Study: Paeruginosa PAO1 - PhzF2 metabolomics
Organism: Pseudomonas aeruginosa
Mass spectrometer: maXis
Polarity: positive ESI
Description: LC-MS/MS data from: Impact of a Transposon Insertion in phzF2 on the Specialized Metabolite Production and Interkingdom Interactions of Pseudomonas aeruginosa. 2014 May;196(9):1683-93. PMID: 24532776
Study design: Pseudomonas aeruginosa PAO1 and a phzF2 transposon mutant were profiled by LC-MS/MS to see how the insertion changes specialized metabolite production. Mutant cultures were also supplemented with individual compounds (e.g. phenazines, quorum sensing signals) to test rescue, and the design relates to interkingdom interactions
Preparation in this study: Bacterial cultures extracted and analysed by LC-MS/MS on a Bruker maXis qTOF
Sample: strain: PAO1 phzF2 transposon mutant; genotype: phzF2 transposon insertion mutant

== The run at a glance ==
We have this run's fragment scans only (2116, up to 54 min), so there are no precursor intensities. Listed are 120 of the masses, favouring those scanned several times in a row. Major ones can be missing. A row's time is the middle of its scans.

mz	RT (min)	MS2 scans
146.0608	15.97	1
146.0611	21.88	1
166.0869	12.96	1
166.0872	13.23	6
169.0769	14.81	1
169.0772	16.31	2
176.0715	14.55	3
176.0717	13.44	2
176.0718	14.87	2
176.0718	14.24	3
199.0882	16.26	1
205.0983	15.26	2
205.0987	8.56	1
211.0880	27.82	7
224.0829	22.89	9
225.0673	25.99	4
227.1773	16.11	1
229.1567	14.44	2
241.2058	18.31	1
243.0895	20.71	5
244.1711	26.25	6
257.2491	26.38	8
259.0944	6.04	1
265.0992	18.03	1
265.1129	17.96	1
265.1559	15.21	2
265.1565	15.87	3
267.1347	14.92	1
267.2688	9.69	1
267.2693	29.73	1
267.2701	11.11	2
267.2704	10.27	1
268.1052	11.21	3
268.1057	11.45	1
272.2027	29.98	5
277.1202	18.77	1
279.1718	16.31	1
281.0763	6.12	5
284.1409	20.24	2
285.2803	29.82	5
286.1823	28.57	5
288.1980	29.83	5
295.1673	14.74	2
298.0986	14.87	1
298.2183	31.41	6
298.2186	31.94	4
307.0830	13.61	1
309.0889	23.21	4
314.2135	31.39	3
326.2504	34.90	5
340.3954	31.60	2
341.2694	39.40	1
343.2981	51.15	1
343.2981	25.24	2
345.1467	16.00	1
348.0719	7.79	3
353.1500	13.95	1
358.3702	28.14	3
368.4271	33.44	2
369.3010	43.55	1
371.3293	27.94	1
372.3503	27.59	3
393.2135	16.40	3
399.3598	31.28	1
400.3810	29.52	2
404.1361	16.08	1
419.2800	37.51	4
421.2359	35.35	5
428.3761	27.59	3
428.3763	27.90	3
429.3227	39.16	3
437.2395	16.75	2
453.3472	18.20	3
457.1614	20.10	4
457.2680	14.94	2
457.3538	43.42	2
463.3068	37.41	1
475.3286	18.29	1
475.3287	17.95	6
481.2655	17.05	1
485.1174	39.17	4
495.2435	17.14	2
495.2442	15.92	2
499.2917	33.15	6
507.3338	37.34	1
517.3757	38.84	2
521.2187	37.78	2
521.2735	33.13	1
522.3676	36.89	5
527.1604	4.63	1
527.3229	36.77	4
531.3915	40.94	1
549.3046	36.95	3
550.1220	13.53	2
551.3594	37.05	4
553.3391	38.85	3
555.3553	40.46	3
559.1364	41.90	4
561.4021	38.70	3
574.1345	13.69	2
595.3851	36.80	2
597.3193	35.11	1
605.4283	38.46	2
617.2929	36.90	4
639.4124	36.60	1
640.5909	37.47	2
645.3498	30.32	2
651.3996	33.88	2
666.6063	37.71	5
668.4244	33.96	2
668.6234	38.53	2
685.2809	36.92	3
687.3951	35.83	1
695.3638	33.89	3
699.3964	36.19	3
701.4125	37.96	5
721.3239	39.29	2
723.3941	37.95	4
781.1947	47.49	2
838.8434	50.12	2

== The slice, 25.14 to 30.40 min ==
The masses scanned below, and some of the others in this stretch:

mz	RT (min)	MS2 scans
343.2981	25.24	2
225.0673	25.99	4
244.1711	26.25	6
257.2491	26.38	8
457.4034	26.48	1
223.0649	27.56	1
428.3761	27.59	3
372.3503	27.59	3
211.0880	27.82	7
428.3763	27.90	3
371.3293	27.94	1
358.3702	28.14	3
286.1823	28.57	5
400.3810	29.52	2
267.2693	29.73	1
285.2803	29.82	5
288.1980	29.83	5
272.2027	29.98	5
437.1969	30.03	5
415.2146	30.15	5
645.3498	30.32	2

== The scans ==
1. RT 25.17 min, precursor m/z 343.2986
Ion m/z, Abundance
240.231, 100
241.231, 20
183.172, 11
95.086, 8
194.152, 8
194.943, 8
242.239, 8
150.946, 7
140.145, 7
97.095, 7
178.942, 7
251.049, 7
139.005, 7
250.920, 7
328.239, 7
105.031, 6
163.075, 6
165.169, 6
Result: The ion is C19H39N2O3+. Class: Carboxylic acids and derivatives.
Fragment ions:
  95.086 C7H11+
  105.031 C2H5N2O3+
  140.145 C9H18N+
  163.075 C10H11O2+
  240.231 C15H30NO+ (C4H9NO2 lost)

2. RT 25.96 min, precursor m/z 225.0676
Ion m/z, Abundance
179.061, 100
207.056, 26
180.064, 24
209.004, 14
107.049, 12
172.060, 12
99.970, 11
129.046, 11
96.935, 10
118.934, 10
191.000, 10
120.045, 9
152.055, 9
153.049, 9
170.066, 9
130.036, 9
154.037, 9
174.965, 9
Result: Tentatively phenazine-1-carboxylic acid, O=C(O)c1cccc2nc3ccccc3nc12 (C13H8N2O2, [M+H]+).
Ranked candidates for C13H8N2O2 [M+H]+:
  56% phenazine-1-carboxylic acid, O=C(O)c1cccc2nc3ccccc3nc12
  4% phenazine-2-carboxylic acid, O=C(O)c1ccc2nc3ccccc3nc2c1
  40% something else
Fragment ions:
  120.045 C7H6NO+ (C6H3NO lost)
  129.046 C8H5N2+ (C5H4O2 lost)
  179.061 C12H7N2+ (CH2O2 lost)
  207.056 C13H7N2O+ (H2O lost)

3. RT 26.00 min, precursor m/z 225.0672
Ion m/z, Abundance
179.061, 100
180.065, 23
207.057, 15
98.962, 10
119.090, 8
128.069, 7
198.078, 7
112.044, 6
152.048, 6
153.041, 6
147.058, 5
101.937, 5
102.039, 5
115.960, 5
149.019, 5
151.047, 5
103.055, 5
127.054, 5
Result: Tentatively phenazine-1-carboxylic acid, O=C(O)c1cccc2nc3ccccc3nc12 (C13H8N2O2, [M+H]+).
Ranked candidates for C13H8N2O2 [M+H]+:
  56% phenazine-1-carboxylic acid, O=C(O)c1cccc2nc3ccccc3nc12
  4% phenazine-2-carboxylic acid, O=C(O)c1ccc2nc3ccccc3nc2c1
  40% something else
Fragment ions:
  127.054 C10H7+ (C3H2N2O2 lost)
  179.061 C12H7N2+ (CH2O2 lost)
  207.057 C13H7N2O+ (H2O lost)

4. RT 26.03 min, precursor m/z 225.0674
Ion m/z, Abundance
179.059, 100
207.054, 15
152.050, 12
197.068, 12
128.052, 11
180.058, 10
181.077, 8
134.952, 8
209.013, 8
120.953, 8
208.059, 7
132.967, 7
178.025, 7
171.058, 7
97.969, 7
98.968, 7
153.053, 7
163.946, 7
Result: Tentatively phenazine-1-carboxylic acid, O=C(O)c1cccc2nc3ccccc3nc12 (C13H8N2O2, [M+H]+).
Ranked candidates for C13H8N2O2 [M+H]+:
  56% phenazine-1-carboxylic acid, O=C(O)c1cccc2nc3ccccc3nc12
  44% something else
Fragment ions:
  152.050 C11H6N+ (C2H3NO2 lost)
  179.059 C12H7N2+ (CH2O2 lost)
  181.077 C12H9N2+ (CO2 lost)
  207.054 C13H7N2O+ (H2O lost)

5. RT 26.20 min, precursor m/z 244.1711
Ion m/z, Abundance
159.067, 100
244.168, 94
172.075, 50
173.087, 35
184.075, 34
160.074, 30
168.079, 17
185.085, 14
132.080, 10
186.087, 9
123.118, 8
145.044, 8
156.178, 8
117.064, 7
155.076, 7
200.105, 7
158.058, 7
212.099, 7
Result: No confident match or formula.

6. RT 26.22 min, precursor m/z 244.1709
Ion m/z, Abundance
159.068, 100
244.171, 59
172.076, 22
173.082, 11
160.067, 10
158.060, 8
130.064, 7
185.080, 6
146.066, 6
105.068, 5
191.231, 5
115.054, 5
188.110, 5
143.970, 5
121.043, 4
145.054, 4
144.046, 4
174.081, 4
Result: [M+H]+ of C16H21NO: HHQ, CCCCCCCc1cc(=O)c2ccccc2[nH]1.
Ranked candidates for C16H21NO [M+H]+:
  92% HHQ, CCCCCCCc1cc(=O)c2ccccc2[nH]1
  8% something else
Fragment ions:
  115.054 C9H7+ (C7H15NO lost)
  130.064 C9H8N+ (C7H14O lost)
  144.046 C9H6NO+ (C7H16 lost)
  158.060 C10H8NO+ (C6H14 lost)
  172.076 C11H10NO+ (C5H12 lost)
  244.171 precursor

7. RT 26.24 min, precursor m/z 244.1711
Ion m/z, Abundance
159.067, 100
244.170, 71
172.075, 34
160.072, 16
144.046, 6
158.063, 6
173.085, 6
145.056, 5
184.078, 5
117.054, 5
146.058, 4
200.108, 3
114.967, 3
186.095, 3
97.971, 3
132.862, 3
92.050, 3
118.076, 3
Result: Likely formula C16H21NO ([M+H]+, ion C16H22NO+). A better scan would help confirm this.
Ranked candidates for C16H21NO [M+H]+:
  13% HHQ, CCCCCCCc1cc(=O)c2ccccc2[nH]1
  5% 2-(5-methylhexyl)-1H-quinolin-4-one, CC(C)CCCCc1cc(=O)c2ccccc2[nH]1
  82% something else
Fragment ions:
  172.075 C11H10NO+ (C5H12 lost)
  244.170 precursor

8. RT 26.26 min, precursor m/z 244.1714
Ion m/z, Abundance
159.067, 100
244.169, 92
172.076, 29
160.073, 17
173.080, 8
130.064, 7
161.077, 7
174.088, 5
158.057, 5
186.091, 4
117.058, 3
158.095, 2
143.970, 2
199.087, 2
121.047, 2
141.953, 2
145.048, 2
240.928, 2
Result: Likely formula C16H21NO ([M+H]+, ion C16H22NO+). A better scan would help confirm this.
Ranked candidates for C16H21NO [M+H]+:
  13% HHQ, CCCCCCCc1cc(=O)c2ccccc2[nH]1
  5% 2-(5-methylhexyl)-1H-quinolin-4-one, CC(C)CCCCc1cc(=O)c2ccccc2[nH]1
  82% something else
Fragment ions:
  172.076 C11H10NO+ (C5H12 lost)
  186.091 C12H12NO+ (C4H10 lost)
  244.169 precursor

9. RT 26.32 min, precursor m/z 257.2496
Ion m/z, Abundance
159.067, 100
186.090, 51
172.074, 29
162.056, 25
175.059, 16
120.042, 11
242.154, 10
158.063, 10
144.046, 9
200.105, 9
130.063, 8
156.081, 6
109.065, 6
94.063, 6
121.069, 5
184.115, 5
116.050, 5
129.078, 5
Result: No annotation.

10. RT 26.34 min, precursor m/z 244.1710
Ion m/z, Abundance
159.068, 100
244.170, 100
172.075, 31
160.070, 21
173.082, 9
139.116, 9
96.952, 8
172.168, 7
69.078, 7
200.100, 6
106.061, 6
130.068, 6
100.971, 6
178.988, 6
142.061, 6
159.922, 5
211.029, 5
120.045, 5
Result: Likely formula C16H21NO ([M+H]+, ion C16H22NO+). A better scan would help confirm this.
Ranked candidates for C16H21NO [M+H]+:
  13% HHQ, CCCCCCCc1cc(=O)c2ccccc2[nH]1
  5% 2-(5-methylhexyl)-1H-quinolin-4-one, CC(C)CCCCc1cc(=O)c2ccccc2[nH]1
  82% something else
Fragment ions:
  120.045 C7H6NO+ (C9H16 lost)
  172.075 C11H10NO+ (C5H12 lost)
  244.170 precursor

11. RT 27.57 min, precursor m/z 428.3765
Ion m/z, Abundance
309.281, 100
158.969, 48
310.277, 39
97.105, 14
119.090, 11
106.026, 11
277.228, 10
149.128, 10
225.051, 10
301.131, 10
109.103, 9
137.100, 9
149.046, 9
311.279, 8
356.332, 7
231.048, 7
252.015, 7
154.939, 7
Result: Best ion formula, uncertain: C25H50NO4+.
Fragment ions:
  109.103 C8H13+
  309.281 C20H37O2+ (C5H13NO2 lost)
  310.277 C19H36NO2+ (C6H14O2 lost)
  356.332 C25H42N+

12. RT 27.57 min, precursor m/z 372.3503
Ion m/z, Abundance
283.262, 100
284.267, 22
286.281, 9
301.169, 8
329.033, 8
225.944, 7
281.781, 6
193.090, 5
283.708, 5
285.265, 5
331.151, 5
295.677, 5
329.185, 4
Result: [M]+ of C22H46NO3; a weak lead is 2-hexadecanoyloxyethyl-(2-hydroxyethyl)-dimethylazanium, CCCCCCCCCCCCCCCC(=O)OCC[N+](C)(C)CCO or something close to it. Class: Organonitrogen compounds.
Fragment ions:
  283.262 C18H35O2+ (C4H11NO lost)

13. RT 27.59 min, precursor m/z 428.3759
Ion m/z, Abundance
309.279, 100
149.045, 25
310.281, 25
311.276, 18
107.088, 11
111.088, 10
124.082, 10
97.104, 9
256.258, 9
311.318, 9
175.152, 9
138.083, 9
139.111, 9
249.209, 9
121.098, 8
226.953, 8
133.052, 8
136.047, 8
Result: Best ion formula, uncertain: C25H50NO4+.
Ranked candidates:
  22% CCCCCCCCC=CCCCCCCCC(=O)OCC[N+](C)(CCO)CCO as [M]+
  7% CCCCCCCCC=CCCCCCCCC(=O)OCC[N+](C)(C)CC(O)CO as [M]+
  5% 5-[(Z)-hexadec-9-enoyl]oxynonanoic acid, CCCCCCC=CCCCCCCCC(=O)OC(CCCC)CCCC(=O)O as [M+NH4]+
  4% 9-hexadec-11-enoyloxynonanoic acid, CCCCC=CCCCCCCCCCC(=O)OCCCCCCCCC(=O)O as [M+NH4]+
  62% something else
Fragment ions:
  139.111 C9H15O+
  249.209 C13H29O4+ (C12H21N lost)
  309.279 C20H37O2+ (C5H13NO2 lost)
  311.276 C23H35+

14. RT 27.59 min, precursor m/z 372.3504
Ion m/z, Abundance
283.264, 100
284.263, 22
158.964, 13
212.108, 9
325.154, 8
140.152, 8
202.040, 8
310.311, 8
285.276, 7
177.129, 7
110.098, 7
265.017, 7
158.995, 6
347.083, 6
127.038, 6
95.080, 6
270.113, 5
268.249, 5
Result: Best ion formula, uncertain: C22H46NO3+. A better scan would help confirm this.
Fragment ions:
  110.098 C7H12N+
  177.129 C12H17O+
  283.264 C18H35O2+ (C4H11NO lost)
  310.311 C20H40NO+ (C2H6O2 lost)

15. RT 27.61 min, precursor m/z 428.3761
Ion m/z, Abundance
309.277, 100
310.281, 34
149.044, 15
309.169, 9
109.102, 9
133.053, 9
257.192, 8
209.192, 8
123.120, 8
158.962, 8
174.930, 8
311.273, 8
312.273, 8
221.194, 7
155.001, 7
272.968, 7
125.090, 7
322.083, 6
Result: Best ion formula, uncertain: C25H50NO4+.
Fragment ions:
  109.102 C8H13+
  209.192 C14H25O+
  309.277 C20H37O2+ (C5H13NO2 lost)
  311.273 C23H35+

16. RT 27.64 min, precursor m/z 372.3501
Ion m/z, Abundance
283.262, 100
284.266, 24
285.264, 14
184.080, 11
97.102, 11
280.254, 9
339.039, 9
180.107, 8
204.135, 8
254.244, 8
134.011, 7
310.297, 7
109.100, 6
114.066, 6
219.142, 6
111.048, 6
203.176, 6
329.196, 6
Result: Best ion formula, uncertain: C22H46NO3+.
Ranked candidates for C22H42O3 [M+NH4]+:
  13% 3-hydroxybutyl (Z)-octadec-9-enoate, CCCCCCCCC=CCCCCCCCC(=O)OCCC(C)O
  6% 4-hydroxybutyl (Z)-octadec-9-enoate, CCCCCCCCC=CCCCCCCCC(=O)OCCCCO
  81% something else
Fragment ions:
  97.102 C7H13+
  109.100 C8H13+
  283.262 C18H35O2+ (C4H11NO lost)

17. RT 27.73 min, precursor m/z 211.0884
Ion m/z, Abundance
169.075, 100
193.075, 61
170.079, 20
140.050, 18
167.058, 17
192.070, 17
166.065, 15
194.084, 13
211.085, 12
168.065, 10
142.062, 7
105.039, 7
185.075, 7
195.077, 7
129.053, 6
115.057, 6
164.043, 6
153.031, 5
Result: Tentatively 1-acetyl beta carboline, CC(=O)c1nccc2c1[nH]c1ccccc12 (C13H10N2O, [M+H]+). A better scan would help confirm this.
Ranked candidates for C13H10N2O [M+H]+:
  53% 1-acetyl beta carboline, CC(=O)c1nccc2c1[nH]c1ccccc12
  4% 1-(9H-pyrido[3,4-b]indol-3-yl)ethanone, CC(=O)c1cc2c(cn1)[nH]c1ccccc12
  43% something else
Fragment ions:
  140.050 C10H6N+ (C3H5NO lost)
  166.065 C12H8N+ (CH3NO lost)
  169.075 C11H9N2+ (C2H2O lost)
  193.075 C13H9N2+ (H2O lost)
  211.085 precursor

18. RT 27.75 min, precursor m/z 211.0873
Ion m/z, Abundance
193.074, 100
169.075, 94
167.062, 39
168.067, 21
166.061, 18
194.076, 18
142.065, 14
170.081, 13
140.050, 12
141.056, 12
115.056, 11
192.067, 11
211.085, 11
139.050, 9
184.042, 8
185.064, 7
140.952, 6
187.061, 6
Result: The ion is C13H11N2O+. A better scan would help confirm this.

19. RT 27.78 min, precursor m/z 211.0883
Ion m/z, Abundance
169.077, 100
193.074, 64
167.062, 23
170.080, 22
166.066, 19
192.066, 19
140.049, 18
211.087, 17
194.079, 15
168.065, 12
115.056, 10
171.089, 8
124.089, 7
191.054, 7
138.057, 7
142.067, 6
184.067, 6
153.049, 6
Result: Tentatively 1-acetyl beta carboline, CC(=O)c1nccc2c1[nH]c1ccccc12 (C13H10N2O, [M+H]+). A better scan would help confirm this.
Ranked candidates for C13H10N2O [M+H]+:
  53% 1-acetyl beta carboline, CC(=O)c1nccc2c1[nH]c1ccccc12
  4% 1-(9H-pyrido[3,4-b]indol-3-yl)ethanone, CC(=O)c1cc2c(cn1)[nH]c1ccccc12
  43% something else
Fragment ions:
  115.056 C9H7+ (C4H4N2O lost)
  140.049 C10H6N+ (C3H5NO lost)
  166.066 C12H8N+ (CH3NO lost)
  167.062 C11H7N2+ (C2H4O lost)
  169.077 C11H9N2+ (C2H2O lost)
  211.087 precursor

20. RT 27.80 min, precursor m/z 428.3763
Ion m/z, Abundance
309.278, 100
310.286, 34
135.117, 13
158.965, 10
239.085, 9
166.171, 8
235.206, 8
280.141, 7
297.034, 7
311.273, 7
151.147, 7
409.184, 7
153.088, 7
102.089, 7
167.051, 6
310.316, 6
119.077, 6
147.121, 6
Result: Best ion formula, uncertain: C25H50NO4+.
Ranked candidates:
  14% CCCCCCCCC=CCCCCCCCC(=O)OCC[N+](C)(CCO)CCO as [M]+
  9% CCCCCCCCC=CCCCCCCCC(=O)OCC[N+](C)(C)CC(O)CO as [M]+
  3% CCCCCCCCCCCCCC1(C(=O)O)CCCCC1(CC(C)C)C(=O)O as [M+NH4]+
  3% CCCCC1(C(=O)O)CCCCC1(CCCCCCCCCCC(C)C)C(=O)O as [M+NH4]+
  71% something else
Fragment ions:
  135.117 C10H15+
  151.147 C11H19+
  235.206 C16H27O+
  309.278 C20H37O2+ (C5H13NO2 lost)
  311.273 C23H35+

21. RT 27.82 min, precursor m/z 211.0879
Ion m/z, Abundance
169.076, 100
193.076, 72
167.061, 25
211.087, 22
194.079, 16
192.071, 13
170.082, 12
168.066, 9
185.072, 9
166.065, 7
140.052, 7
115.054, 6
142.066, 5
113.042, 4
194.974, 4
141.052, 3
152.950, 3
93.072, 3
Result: [M+H]+ of C13H10N2O: 1-acetyl beta carboline, CC(=O)c1nccc2c1[nH]c1ccccc12. Class: Harmala alkaloids.
Ranked candidates for C13H10N2O [M+H]+:
  92% 1-acetyl beta carboline, CC(=O)c1nccc2c1[nH]c1ccccc12
  8% something else
Fragment ions:
  115.054 C9H7+ (C4H4N2O lost)
  142.066 C10H8N+ (C3H3NO lost)
  166.065 C12H8N+ (CH3NO lost)
  167.061 C11H7N2+ (C2H4O lost)
  169.076 C11H9N2+ (C2H2O lost)
  185.072 C11H9N2O+ (C2H2 lost)
  193.076 C13H9N2+ (H2O lost)
  211.087 precursor

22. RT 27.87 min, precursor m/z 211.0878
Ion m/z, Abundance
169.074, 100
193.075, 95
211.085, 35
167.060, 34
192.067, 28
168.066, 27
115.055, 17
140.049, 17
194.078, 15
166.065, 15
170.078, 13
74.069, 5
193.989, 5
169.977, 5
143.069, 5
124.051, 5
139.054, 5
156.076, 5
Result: The ion is C13H11N2O+. A better scan would help confirm this.
Fragment ions:
  115.055 C9H7+ (C4H4N2O lost)
  139.054 C11H7+ (C2H4N2O lost)
  140.049 C10H6N+ (C3H5NO lost)
  166.065 C12H8N+ (CH3NO lost)
  167.060 C11H7N2+ (C2H4O lost)
  193.075 C13H9N2+ (H2O lost)
  211.085 precursor

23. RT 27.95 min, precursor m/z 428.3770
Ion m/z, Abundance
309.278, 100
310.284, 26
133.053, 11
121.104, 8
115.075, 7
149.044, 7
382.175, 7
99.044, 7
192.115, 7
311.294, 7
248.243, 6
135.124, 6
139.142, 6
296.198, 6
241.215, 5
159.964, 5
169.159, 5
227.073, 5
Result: Best ion formula, uncertain: C25H50NO4+.
Fragment ions:
  99.044 C5H7O2+
  115.075 C6H11O2+
  169.159 C11H21O+
  241.215 C15H29O2+ (C10H21NO2 lost)
  309.278 C20H37O2+ (C5H13NO2 lost)
  311.294 C20H39O2+ (C5H11NO2 lost)

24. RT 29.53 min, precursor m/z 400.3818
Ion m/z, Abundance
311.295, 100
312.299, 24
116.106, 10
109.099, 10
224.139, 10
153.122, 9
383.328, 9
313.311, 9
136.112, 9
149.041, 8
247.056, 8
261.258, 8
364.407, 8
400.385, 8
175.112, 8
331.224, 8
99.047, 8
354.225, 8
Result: Best ion formula, uncertain: C24H50NO3+.
Fragment ions:
  116.106 C6H14NO+
  136.112 C9H14N+
  311.295 C20H39O2+ (C4H11NO lost)
  313.311 C20H41O2+ (C4H9NO lost)

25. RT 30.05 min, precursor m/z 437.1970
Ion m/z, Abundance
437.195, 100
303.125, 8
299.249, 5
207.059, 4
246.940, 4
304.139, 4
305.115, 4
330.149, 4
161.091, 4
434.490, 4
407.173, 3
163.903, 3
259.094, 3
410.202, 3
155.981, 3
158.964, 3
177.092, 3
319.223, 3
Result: Best ion formula, uncertain: C24H30NaO6+. This ion alone may not settle the call.

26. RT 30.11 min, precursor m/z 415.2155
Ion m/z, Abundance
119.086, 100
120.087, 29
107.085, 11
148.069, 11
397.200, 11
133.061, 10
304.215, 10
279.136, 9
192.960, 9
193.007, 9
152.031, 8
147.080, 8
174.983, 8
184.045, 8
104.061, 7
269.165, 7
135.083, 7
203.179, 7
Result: Best ion formula, uncertain: C24H31O6+.
Ranked candidates for C24H30O6 [M+H]+:
  13% Austinoneol, C=C1C2(C)CC3=C(C)C4(C=CC(=O)OC4(C)C)CCC3(C)C1(C(=O)OC)C(=O)C2O
  8% CCc1ccc(C2OC3COC(c4ccc(CC)cc4)OC3C(C(O)CO)O2)cc1
  6% Dimethyldibenzylidene sorbitol, Cc1ccc(C2OC3COC(c4ccc(C)c(C)c4)OC3C(C(O)CO)O2)cc1C
  73% something else
Fragment ions:
  107.085 C8H11+
  119.086 C9H11+
  147.080 C10H11O+
  203.179 C15H23+
  279.136 C19H19O2+ (C5H12O4 lost)
  397.200 C24H29O5+ (H2O lost)

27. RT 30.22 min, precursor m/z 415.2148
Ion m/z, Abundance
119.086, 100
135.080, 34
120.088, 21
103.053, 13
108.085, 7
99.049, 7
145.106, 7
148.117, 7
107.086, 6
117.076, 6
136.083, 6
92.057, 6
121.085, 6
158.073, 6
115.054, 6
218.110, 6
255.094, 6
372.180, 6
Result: Best ion formula, uncertain: C22H32NaO6+.
Ranked candidates for C22H32O6 [M+Na]+:
  35% CC(=O)OCC(=CC(=O)O)CCC1C(C=O)=CC(O)C2C(C)(C)CCCC12C
  65% something else
Fragment ions:
  107.086 C8H11+
  115.054 C9H7+
  119.086 C9H11+
  121.085 C5H13O3+
  135.080 C9H11O+

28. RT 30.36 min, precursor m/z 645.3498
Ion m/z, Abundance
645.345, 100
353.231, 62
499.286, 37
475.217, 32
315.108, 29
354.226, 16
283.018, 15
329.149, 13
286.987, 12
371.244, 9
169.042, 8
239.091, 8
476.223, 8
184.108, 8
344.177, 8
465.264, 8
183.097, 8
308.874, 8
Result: Best ion formula, uncertain: C30H54NaO13+.
Fragment ions:
  499.286 C24H44NaO9+ (C6H10O4 lost)
  645.345 precursor

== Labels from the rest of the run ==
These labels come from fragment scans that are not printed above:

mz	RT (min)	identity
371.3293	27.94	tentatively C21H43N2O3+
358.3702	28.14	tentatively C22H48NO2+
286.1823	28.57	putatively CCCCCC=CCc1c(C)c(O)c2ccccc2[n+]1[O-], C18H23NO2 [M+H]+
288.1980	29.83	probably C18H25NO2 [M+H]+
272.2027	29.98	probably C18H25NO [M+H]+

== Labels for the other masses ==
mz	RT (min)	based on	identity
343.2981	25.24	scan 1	C19H39N2O3+
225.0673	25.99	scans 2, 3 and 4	tentatively phenazine-1-carboxylic acid, C13H8N2O2 [M+H]+
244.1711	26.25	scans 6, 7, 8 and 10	HHQ, C16H21NO [M+H]+
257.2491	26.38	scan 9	unknown
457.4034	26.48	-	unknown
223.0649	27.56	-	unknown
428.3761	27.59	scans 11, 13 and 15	tentatively C25H50NO4+
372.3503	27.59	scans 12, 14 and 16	tentatively 2-hexadecanoyloxyethyl-(2-hydroxyethyl)-dimethylazanium or an isomer, C22H46NO3 [M]+
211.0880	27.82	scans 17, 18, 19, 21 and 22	1-acetyl beta carboline, C13H10N2O [M+H]+
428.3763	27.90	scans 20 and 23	tentatively C25H50NO4+
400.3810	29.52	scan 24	tentatively C24H50NO3+
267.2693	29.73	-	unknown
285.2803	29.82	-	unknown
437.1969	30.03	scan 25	tentatively C24H30NaO6+
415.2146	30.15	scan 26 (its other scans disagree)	tentatively C24H31O6+
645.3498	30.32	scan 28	tentatively C30H54NaO13+